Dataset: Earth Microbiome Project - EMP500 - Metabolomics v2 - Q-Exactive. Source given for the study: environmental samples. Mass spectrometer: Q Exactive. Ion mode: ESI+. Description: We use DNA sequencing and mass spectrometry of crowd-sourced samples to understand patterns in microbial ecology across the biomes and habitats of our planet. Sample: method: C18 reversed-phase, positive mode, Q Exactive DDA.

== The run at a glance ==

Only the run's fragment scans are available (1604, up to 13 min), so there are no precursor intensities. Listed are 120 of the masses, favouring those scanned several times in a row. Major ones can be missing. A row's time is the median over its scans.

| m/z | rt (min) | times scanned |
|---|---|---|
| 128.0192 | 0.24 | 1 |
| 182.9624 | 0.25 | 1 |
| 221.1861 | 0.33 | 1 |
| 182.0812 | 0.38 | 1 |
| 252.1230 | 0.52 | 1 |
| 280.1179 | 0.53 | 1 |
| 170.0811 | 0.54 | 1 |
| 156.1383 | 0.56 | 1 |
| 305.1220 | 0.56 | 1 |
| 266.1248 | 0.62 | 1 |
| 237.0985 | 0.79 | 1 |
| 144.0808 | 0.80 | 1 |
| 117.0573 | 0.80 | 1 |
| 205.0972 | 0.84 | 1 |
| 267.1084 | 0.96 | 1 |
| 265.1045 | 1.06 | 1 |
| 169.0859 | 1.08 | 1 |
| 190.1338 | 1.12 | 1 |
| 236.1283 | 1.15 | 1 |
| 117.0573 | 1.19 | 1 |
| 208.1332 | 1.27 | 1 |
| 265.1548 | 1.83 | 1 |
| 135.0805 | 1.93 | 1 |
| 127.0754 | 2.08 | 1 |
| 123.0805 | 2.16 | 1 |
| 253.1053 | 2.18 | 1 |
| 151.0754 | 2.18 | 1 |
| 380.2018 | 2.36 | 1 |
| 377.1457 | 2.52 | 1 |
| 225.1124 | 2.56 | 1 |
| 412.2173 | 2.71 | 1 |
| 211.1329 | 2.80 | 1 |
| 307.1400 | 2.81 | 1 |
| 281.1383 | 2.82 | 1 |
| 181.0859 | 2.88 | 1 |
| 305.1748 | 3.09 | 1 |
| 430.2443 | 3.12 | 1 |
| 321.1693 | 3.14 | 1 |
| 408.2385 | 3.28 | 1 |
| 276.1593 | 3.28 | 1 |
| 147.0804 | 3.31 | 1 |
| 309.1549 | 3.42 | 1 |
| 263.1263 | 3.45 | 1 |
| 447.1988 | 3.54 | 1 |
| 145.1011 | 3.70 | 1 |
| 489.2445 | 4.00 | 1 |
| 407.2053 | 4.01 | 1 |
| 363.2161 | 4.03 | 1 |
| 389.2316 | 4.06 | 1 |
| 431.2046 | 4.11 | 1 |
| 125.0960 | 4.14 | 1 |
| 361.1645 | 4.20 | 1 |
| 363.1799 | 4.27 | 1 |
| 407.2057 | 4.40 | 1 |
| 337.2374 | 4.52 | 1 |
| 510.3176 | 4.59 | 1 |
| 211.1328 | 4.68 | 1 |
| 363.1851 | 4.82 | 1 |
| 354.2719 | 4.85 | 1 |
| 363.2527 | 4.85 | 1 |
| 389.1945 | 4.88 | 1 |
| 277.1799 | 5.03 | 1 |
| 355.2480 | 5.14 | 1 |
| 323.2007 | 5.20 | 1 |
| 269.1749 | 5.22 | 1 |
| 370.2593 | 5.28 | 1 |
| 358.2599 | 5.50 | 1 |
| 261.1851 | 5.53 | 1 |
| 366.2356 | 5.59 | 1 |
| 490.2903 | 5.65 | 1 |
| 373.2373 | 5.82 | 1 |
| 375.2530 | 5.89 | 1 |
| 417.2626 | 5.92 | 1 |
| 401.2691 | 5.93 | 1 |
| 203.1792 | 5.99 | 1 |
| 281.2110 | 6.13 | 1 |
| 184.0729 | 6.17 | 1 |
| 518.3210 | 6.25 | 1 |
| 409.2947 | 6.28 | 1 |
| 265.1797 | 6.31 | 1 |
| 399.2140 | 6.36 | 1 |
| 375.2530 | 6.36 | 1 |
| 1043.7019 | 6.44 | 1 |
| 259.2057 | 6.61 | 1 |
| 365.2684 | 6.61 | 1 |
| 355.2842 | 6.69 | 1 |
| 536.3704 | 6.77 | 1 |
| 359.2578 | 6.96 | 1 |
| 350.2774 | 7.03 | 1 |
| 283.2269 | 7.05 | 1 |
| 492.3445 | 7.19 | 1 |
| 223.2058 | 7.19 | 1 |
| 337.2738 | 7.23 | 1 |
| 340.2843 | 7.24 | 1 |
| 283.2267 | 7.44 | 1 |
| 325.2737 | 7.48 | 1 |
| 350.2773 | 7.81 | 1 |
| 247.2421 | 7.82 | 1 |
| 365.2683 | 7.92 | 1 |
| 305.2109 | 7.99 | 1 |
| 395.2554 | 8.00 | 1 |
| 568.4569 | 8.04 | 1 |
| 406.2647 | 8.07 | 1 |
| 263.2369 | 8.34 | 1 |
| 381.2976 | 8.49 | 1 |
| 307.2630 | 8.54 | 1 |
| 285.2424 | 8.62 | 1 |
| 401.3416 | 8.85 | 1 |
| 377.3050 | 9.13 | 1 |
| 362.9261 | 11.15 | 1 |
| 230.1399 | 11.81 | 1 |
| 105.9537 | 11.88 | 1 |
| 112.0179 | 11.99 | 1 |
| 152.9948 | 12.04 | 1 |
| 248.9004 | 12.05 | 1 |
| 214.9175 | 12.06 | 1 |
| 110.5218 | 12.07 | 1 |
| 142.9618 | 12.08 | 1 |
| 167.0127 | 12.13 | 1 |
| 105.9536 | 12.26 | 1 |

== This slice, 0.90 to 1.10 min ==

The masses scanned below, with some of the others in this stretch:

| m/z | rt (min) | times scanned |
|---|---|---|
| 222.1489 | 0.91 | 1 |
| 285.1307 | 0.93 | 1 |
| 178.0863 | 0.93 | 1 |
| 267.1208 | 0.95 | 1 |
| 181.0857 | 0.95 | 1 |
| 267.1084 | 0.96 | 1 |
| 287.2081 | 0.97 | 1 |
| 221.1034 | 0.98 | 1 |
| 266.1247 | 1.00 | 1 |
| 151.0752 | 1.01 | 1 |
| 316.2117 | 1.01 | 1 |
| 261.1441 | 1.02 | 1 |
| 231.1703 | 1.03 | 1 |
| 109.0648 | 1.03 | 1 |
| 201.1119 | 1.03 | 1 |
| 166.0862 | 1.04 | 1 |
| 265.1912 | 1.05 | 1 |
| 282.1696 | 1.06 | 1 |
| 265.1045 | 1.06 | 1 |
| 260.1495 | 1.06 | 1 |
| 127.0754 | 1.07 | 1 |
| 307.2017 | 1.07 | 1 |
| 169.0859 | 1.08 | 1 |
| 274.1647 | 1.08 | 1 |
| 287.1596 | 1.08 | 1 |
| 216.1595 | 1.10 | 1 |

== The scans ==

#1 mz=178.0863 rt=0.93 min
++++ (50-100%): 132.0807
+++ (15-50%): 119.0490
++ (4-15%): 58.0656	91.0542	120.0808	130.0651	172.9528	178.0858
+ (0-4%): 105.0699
The ion is C10H12NO2+.
Peak assignments:
58.0656 C3H8N+
91.0542 C7H7+
119.0490 C8H7O+
120.0808 C8H10N+
130.0651 C9H8N+
132.0807 C9H10N+
178.0858 C10H12NO2+ (precursor)

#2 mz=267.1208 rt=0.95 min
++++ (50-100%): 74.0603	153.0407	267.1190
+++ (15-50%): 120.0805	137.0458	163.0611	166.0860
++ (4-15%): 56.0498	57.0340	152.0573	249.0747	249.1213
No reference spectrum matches. Formula candidates: C10H15N6O3+ 0.10. Small ions: 137.0458 C5H5N4O+, 120.0805 C8H10N+, 74.0603 C3H8NO+, 56.0498 C3H6N+. Commonly read as 120.0805 (phenylalanine immonium), though other structures fit.

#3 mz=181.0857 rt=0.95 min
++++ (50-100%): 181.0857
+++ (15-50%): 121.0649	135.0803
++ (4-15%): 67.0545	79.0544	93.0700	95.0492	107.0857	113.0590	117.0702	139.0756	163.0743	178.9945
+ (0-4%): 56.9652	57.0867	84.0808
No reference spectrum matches. No formula scored well. Neutral losses: H2O to 163.0743, C2H2O to 139.0756, C2H4O2 to 121.0649, CH2O2 + H2O to 117.0702. Small ions: 139.0756 C8H11O2+, 121.0649 C8H9O+, 117.0702 C9H9+, 107.0857 C8H11+, 95.0492 C6H7O+, 93.0700 C7H9+, 79.0544 C6H7+, 67.0545 C5H7+.

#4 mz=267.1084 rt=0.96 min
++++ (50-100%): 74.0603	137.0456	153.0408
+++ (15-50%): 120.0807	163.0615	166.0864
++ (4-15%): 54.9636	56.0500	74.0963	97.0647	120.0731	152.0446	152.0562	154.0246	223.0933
Best ion formula, uncertain: C11H15N4O4+. The call may need more than this one scan.
Ranked candidates:
O=C1CCC(C(=O)NC(Cc2cnc[nH]2)C(=O)O)N1 as [M+H]+ (11%)
gamma-Glu-His, NC(CCC(=O)NC(Cc1cnc[nH]1)C(=O)O)C(=O)O as [M+H-H2O]+ (4%)
other (85%)
Peak assignments:
56.0500 C3H6N+
74.0603 C3H8NO+
97.0647 C6H9O+
120.0807 C8H10N+
137.0456 C5H5N4O+
152.0446 C6H6N3O2+
153.0408 C5H5N4O2+
154.0246 C5H4N3O3+
163.0615 C7H7N4O+
166.0864 C9H12NO2+

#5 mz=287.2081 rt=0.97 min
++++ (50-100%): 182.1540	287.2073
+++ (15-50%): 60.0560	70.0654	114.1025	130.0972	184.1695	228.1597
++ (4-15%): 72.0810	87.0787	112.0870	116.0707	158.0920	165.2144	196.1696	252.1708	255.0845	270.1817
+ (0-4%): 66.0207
Likely formula C13H26N4O3 ([M+H]+, ion C13H27N4O3+). Class: Carboxylic acids and derivatives.
Peak assignments:
70.0654 C4H8N+
72.0810 C4H10N+
112.0870 C5H10N3+
114.1025 C5H12N3+
116.0707 C5H10NO2+
130.0972 C5H12N3O+
158.0920 C6H12N3O2+
182.1540 C11H20NO+
184.1695 C11H22NO+
196.1696 C12H22NO+
228.1597 C12H22NO3+
252.1708 C13H22N3O2+
270.1817 C13H24N3O3+
287.2073 C13H27N4O3+ (precursor)

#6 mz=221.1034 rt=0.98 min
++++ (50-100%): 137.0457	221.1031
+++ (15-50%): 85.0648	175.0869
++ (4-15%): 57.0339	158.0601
Best ion formula, uncertain: C10H13N4O2+. Class: Imidazopyrimidines.
Peak assignments:
57.0339 C3H5O+
85.0648 C5H9O+
137.0457 C5H5N4O+
221.1031 C10H13N4O2+ (precursor)

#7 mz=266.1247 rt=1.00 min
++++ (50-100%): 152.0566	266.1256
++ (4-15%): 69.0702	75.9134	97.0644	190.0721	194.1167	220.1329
[M+H]+ of C11H15N5O3; best candidate, uncertain: Lobucavir, Nc1nc2c(ncn2C2CC(CO)C2CO)c(=O)[nH]1.
Ranked candidates for C11H15N5O3 [M+H]+:
Lobucavir, Nc1nc2c(ncn2C2CC(CO)C2CO)c(=O)[nH]1 (55%)
Nc1nc2c(ncn2CC2(CO)CC2CO)c(=O)[nH]1 (11%)
other (34%)
Peak assignments:
69.0702 C5H9+
97.0644 C6H9O+
152.0566 C5H6N5O+
190.0721 C8H8N5O+
266.1256 C11H16N5O3+ (precursor)

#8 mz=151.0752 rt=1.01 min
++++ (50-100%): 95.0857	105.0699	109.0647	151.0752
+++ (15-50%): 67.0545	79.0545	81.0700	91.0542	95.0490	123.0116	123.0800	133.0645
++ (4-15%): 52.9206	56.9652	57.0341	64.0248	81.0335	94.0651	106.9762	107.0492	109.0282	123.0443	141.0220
The ion is C9H11O2+.
Peak assignments:
57.0341 C3H5O+
67.0545 C5H7+
79.0545 C6H7+
81.0335 C5H5O+
81.0700 C6H9+
91.0542 C7H7+
95.0490 C6H7O+
95.0857 C7H11+
105.0699 C8H9+
107.0492 C7H7O+
109.0282 C6H5O2+
109.0647 C7H9O+
123.0443 C7H7O2+
123.0800 C8H11O+
133.0645 C9H9O+
151.0752 C9H11O2+ (precursor)

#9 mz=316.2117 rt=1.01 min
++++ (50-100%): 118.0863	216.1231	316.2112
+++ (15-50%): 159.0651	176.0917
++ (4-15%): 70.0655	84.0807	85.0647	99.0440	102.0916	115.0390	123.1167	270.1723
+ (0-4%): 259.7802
[M+H]+ of C16H29NO5; best candidate, uncertain: COC(=O)CCC(=O)OCCN1C(C)(C)CC(O)CC1(C)C.
Ranked candidates for C16H29NO5 [M+H]+:
COC(=O)CCC(=O)OCCN1C(C)(C)CC(O)CC1(C)C (62%)
C=C(CC(=O)OC)OOCCN1C(C)(C)CC(O)CC1(C)C (6%)
COC(=O)CCC(=O)OCCN1C(C)(C)CCC(O)C1(C)C (3%)
other (29%)
Peak assignments:
70.0655 C4H8N+
84.0807 C5H10N+
85.0647 C5H9O+
99.0440 C5H7O2+
102.0916 C5H12NO+
115.0390 C5H7O3+
118.0863 C5H12NO2+
123.1167 C9H15+
159.0651 C7H11O4+
176.0917 C7H14NO4+
216.1231 C10H18NO4+
316.2112 C16H30NO5+ (precursor)

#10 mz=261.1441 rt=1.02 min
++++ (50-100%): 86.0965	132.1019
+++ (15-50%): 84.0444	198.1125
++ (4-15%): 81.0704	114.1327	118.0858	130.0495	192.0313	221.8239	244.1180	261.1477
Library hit: gamma-Glutamylleucine; C11H20N2O5; [M+H]+; CC(C)CC(NC(=O)CCC(N)C(=O)O)C(=O)O. A positional isomer or stereoisomer could give the same spectrum.
Peak assignments:
84.0444 C4H6NO+
86.0965 C5H12N+
130.0495 C5H8NO3+
132.1019 C6H14NO2+
198.1125 C10H16NO3+
244.1180 C11H18NO5+

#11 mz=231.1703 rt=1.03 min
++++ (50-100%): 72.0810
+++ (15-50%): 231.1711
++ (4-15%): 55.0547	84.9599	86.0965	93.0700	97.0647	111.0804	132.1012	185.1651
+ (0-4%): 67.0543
Likely formula C11H22N2O3 ([M+H]+, ion C11H23N2O3+). Class: Carboxylic acids and derivatives.
Ranked candidates for C11H22N2O3 [M+H]+:
Valylleucine, CC(C)CC(NC(=O)C(N)C(C)C)C(=O)O (8%)
ValylIsoleucine, CCC(C)C(NC(=O)C(N)C(C)C)C(=O)O (5%)
other (87%)
Peak assignments:
55.0547 C4H7+
72.0810 C4H10N+
86.0965 C5H12N+
93.0700 C7H9+
97.0647 C6H9O+
111.0804 C7H11O+
132.1012 C6H14NO2+
185.1651 C10H21N2O+
231.1711 C11H23N2O3+ (precursor)

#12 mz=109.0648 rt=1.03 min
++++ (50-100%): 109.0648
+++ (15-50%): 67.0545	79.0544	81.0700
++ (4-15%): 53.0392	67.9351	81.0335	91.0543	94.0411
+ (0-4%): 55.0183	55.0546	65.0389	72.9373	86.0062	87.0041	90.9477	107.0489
The ion is C7H9O+.
Peak assignments:
53.0392 C4H5+
55.0183 C3H3O+
65.0389 C5H5+
67.0545 C5H7+
79.0544 C6H7+
81.0335 C5H5O+
81.0700 C6H9+
91.0543 C7H7+
94.0411 C6H6O+•
109.0648 C7H9O+ (precursor)

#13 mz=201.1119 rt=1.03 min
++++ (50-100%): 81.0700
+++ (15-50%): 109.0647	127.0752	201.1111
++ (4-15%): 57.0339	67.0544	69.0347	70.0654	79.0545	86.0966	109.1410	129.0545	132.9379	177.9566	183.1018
Level 4: C10H17O4+.
Peak assignments:
57.0339 C3H5O+
67.0544 C5H7+
79.0545 C6H7+
81.0700 C6H9+
109.0647 C7H9O+
127.0752 C7H11O2+
129.0545 C6H9O3+
183.1018 C10H15O3+
201.1111 C10H17O4+ (precursor)

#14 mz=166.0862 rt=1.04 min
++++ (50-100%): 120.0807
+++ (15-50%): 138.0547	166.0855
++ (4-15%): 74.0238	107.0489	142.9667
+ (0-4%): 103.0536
The ion is C9H12NO2+. Class: Carboxylic acids and derivatives.
Peak assignments:
74.0238 C2H4NO2+
107.0489 C7H7O+
120.0807 C8H10N+
138.0547 C7H8NO2+
166.0855 C9H12NO2+ (precursor)

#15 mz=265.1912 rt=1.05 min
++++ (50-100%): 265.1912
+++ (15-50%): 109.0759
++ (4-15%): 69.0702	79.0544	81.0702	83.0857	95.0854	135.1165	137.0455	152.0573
Best ion formula, uncertain: C15H25N2O2+.
Peak assignments:
69.0702 C5H9+
79.0544 C6H7+
81.0702 C6H9+
83.0857 C6H11+
95.0854 C7H11+
109.0759 C6H9N2+
135.1165 C10H15+
152.0573 C7H8N2O2+•
265.1912 C15H25N2O2+ (precursor)

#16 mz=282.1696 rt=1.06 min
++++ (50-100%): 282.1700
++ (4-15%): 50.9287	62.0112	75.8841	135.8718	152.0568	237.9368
Best ion formula, uncertain: C15H24NO4+. A better scan would help confirm this.

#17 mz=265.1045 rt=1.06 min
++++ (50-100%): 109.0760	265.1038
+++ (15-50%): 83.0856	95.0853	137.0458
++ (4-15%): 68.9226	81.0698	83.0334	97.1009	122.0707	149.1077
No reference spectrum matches. Formula candidates: C10H13N6O3+ 0.63. If right, neutral C10H12N6O3, [M+H]+. Assuming C10H13N6O3+: assigned ions: 137.0458 C5H5N4O+, 122.0707 C6H8N3+, 109.0760 C6H9N2+, 83.0856 C6H11+, 81.0698 C6H9+.

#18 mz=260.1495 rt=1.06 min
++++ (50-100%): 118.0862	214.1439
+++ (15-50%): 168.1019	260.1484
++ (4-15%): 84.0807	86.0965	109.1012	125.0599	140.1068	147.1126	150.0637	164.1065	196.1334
Likely formula C12H21NO5 ([M+H]+, ion C12H22NO5+).
Ranked candidates for C12H21NO5 [M+H]+:
CC(C)C(NC(=O)CCCCCC(=O)O)C(=O)O (in silico) (17%)
other (83%)
Peak assignments:
84.0807 C5H10N+
86.0965 C5H12N+
109.1012 C8H13+
118.0862 C5H12NO2+
125.0599 C7H9O2+
140.1068 C8H14NO+
164.1065 C10H14NO+
168.1019 C9H14NO2+
196.1334 C11H18NO2+
214.1439 C11H20NO3+
260.1484 C12H22NO5+ (precursor)

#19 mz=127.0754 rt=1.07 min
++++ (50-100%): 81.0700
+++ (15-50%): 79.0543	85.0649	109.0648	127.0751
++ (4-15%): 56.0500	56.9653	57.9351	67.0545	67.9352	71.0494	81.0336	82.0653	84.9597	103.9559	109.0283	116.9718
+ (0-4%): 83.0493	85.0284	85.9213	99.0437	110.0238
Likely formula C7H10O2 ([M+H]+, ion C7H11O2+).
Peak assignments:
67.0545 C5H7+
71.0494 C4H7O+
79.0543 C6H7+
81.0336 C5H5O+
81.0700 C6H9+
85.0649 C5H9O+
109.0648 C7H9O+
127.0751 C7H11O2+ (precursor)

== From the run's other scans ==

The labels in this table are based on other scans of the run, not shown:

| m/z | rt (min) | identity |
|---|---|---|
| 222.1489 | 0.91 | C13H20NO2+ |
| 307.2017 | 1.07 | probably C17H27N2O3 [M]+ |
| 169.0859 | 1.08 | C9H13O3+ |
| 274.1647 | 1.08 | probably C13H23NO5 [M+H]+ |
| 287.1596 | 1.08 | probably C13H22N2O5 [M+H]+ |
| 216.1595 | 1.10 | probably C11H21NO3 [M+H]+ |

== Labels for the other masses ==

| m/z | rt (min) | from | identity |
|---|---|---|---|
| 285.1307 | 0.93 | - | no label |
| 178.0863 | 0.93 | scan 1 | C10H12NO2+ |
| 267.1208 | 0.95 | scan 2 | no label |
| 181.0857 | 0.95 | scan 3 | no label |
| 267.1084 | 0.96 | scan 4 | tentatively C11H15N4O4+ |
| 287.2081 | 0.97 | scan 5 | probably C13H26N4O3 [M+H]+ |
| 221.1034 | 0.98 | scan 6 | tentatively C10H13N4O2+ |
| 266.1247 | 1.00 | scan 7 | tentatively Lobucavir, C11H15N5O3 [M+H]+ |
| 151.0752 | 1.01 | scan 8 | C9H11O2+ |
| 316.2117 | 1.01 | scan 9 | tentatively COC(=O)CCC(=O)OCCN1C(C)(C)CC(O)CC1(C)C, C16H29NO5 [M+H]+, usually a lab contaminant |
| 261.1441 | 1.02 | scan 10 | putatively gamma-Glutamylleucine or an isomer, C11H20N2O5 [M+H]+ |
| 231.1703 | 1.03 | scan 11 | probably C11H22N2O3 [M+H]+ |
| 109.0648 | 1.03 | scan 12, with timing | probably [M+H-H2O]+ of the molecule that gives 127.0754 (C7H10O2) |
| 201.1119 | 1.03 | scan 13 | C10H17O4+ |
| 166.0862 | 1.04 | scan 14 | C9H12NO2+ |
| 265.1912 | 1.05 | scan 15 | tentatively C15H25N2O2+ |
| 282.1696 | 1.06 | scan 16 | tentatively C15H24NO4+ |
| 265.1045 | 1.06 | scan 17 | no label |
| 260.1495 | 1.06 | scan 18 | probably C12H21NO5 [M+H]+ |
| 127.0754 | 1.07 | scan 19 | probably C7H10O2 [M+H]+ |

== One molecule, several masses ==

- At 1.07 min, 2 masses probably come from one molecule, C7H10O2: 127.0754 [M+H]+ and 109.0648 [M+H-H2O]+.